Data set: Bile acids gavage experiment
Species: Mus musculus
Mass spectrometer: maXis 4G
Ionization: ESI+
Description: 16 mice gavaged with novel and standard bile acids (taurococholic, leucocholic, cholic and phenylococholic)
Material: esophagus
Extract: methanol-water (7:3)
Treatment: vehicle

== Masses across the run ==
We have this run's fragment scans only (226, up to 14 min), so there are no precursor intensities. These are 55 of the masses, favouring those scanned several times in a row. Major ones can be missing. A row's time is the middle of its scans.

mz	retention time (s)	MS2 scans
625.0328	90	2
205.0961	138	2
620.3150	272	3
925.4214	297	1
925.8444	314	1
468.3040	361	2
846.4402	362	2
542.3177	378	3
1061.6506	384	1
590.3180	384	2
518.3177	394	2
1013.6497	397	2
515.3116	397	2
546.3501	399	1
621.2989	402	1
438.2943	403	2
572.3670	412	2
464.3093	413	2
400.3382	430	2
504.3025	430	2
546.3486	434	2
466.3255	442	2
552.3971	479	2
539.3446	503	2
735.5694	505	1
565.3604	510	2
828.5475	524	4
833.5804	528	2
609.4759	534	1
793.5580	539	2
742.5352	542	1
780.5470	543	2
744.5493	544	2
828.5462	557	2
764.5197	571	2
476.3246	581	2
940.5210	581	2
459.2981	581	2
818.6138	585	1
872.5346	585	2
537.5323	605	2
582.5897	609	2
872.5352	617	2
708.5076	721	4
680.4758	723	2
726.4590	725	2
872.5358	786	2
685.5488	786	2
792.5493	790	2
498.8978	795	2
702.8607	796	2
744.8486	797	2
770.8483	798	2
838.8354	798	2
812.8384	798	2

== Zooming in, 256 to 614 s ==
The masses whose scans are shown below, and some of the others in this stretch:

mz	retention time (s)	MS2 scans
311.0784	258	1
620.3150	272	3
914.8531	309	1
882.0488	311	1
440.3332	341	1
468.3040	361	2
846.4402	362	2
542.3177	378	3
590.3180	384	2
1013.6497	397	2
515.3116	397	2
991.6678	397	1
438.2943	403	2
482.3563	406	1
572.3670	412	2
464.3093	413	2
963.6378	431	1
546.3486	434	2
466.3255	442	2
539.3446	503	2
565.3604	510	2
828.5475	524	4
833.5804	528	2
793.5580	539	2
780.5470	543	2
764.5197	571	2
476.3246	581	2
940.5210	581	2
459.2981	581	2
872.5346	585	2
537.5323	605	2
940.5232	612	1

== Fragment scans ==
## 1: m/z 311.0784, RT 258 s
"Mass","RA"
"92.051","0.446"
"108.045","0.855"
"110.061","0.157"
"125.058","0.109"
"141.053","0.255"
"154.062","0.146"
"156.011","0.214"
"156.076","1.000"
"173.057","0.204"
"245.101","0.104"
Sulfadimethoxine, C12H14N4O4S, [M+H]+, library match (level 2). SMILES c1(S(=O)(=O)Nc2cc(OC)nc(OC)n2)ccc(N)cc1 The spectrum does not separate it from Sulfadoxine (COc1ncnc(NS(=O)(=O)c2ccc(N)cc2)c1OC).
Annotated peaks:
108.045 = C6H6NO+
125.058 = C5H7N3O+•
141.053 = C5H7N3O2+•
154.062 = C6H8N3O2+
156.011 = C4H4N4OS+•
156.076 = C6H10N3O2+
173.057 = C6H9N2O4+

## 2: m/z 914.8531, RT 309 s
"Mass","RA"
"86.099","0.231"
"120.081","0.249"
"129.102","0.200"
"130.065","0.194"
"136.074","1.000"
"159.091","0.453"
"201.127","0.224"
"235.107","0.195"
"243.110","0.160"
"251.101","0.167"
Fragments with one fitting formula: 129.102 C6H13N2O+, 120.081 C8H10N+. Often a marker: 120.081 (phenylalanine immonium); isomers are possible.

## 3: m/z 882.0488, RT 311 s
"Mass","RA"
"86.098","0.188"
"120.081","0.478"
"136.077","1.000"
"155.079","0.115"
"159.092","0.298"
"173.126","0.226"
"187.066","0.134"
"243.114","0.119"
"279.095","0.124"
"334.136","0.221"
Fragments with one fitting formula: 159.092 C10H11N2+, 136.077 C8H10NO+, 120.081 C8H10N+. Often a marker: 159.092 (tryptophan immonium), 136.077 (tyrosine immonium), 120.081 (phenylalanine immonium); isomers are possible.

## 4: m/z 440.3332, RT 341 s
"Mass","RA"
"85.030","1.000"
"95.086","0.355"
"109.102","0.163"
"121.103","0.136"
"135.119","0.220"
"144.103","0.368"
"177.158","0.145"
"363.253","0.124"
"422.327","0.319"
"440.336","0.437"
CAR 18:2;O, C25H45NO5, [M+H]+; acylcarnitine by its class-specific fragments.
Annotated peaks:
95.086 = C7H11+
109.102 = C8H13+
144.103 = C7H14NO2+
363.253 = C22H35O4+
422.327 = C25H44NO4+
440.336 = C25H46NO5+ (precursor)

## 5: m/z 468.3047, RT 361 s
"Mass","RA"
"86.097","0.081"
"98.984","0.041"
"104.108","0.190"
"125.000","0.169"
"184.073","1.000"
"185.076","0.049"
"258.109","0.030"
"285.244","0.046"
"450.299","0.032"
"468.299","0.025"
[M+H]+ of LPC 14:0, C22H46NO7P (rule-based lipid annotation).
Annotated peaks:
86.097 = C5H12N+
98.984 = H4O4P+
125.000 = C2H6O4P+

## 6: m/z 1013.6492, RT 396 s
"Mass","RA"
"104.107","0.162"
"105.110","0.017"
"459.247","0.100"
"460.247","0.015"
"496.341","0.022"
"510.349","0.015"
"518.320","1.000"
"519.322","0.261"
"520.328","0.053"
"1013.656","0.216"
The ion is C48H100N2NaO14P2+. (p = 0.99).
Annotated peaks:
104.107 = C5H14NO+
1013.656 = C48H100N2NaO14P2+ (precursor)

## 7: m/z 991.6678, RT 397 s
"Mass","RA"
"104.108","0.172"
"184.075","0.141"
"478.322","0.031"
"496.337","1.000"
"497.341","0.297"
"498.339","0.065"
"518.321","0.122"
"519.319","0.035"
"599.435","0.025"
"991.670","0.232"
The ion is C48H101N2O14P2+. (p = 0.97).
Annotated peaks:
104.108 = C5H14NO+
498.339 = C34H44NO2+
991.670 = C48H101N2O14P2+ (precursor)

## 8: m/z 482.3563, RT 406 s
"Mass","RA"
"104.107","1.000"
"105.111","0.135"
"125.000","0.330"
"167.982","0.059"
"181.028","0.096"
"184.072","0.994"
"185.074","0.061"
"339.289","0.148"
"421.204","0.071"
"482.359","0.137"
Likely the lipid LPC O-16:0 (C24H52NO6P, [M+H]+). (p = 0.73).
Annotated peaks:
104.107 = C5H14NO+
125.000 = C2H6O4P+
482.359 = C24H53NO6P+ (precursor)

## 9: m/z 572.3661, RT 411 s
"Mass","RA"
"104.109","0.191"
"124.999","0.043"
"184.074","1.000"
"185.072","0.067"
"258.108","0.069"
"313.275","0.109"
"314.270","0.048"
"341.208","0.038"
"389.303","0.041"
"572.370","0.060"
Level 3: LPC 22:4 | C30H54NO7P | [M+H]+. Double-bond position and branching are not determined.
Annotated peaks:
124.999 = C2H6O4P+
313.275 = C19H37O3+
314.270 = C18H36NO3+
572.370 = C30H55NO7P+ (precursor)

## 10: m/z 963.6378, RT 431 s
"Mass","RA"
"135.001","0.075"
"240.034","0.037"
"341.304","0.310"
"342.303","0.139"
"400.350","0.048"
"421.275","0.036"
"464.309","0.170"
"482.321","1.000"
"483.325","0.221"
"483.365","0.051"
The ion is C46H97N2O14P2+. (p = 0.95)

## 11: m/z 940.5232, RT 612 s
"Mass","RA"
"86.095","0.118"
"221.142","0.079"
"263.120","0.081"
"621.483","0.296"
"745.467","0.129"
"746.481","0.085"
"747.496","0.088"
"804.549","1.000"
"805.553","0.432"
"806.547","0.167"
Unknown.

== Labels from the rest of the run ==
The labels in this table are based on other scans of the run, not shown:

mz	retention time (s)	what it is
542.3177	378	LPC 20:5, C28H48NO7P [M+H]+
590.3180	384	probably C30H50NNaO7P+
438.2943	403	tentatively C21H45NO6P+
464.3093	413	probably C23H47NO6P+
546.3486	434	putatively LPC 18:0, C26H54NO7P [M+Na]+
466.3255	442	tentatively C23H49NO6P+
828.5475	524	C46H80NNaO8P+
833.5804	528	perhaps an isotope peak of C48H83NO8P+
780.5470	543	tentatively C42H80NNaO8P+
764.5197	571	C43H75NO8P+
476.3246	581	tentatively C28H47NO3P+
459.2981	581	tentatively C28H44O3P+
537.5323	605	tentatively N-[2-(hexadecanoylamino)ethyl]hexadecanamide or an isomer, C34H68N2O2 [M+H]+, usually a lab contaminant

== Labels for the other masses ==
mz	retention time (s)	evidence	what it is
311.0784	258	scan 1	putatively Sulfadimethoxine or an isomer, C12H14N4O4S [M+H]+, often an added standard
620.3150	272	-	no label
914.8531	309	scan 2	no label
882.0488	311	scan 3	no label
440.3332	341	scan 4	CAR 18:2;O, C25H45NO5 [M+H]+
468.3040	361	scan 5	LPC 14:0, C22H46NO7P [M+H]+
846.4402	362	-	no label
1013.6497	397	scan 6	C48H100N2NaO14P2+
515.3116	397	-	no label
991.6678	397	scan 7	C48H101N2O14P2+
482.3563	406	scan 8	likely LPC O-16:0, C24H52NO6P [M+H]+
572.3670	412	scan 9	LPC 22:4, C30H54NO7P [M+H]+
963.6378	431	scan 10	C46H97N2O14P2+
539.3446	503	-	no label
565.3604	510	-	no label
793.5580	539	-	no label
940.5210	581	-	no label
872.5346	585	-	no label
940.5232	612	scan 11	no label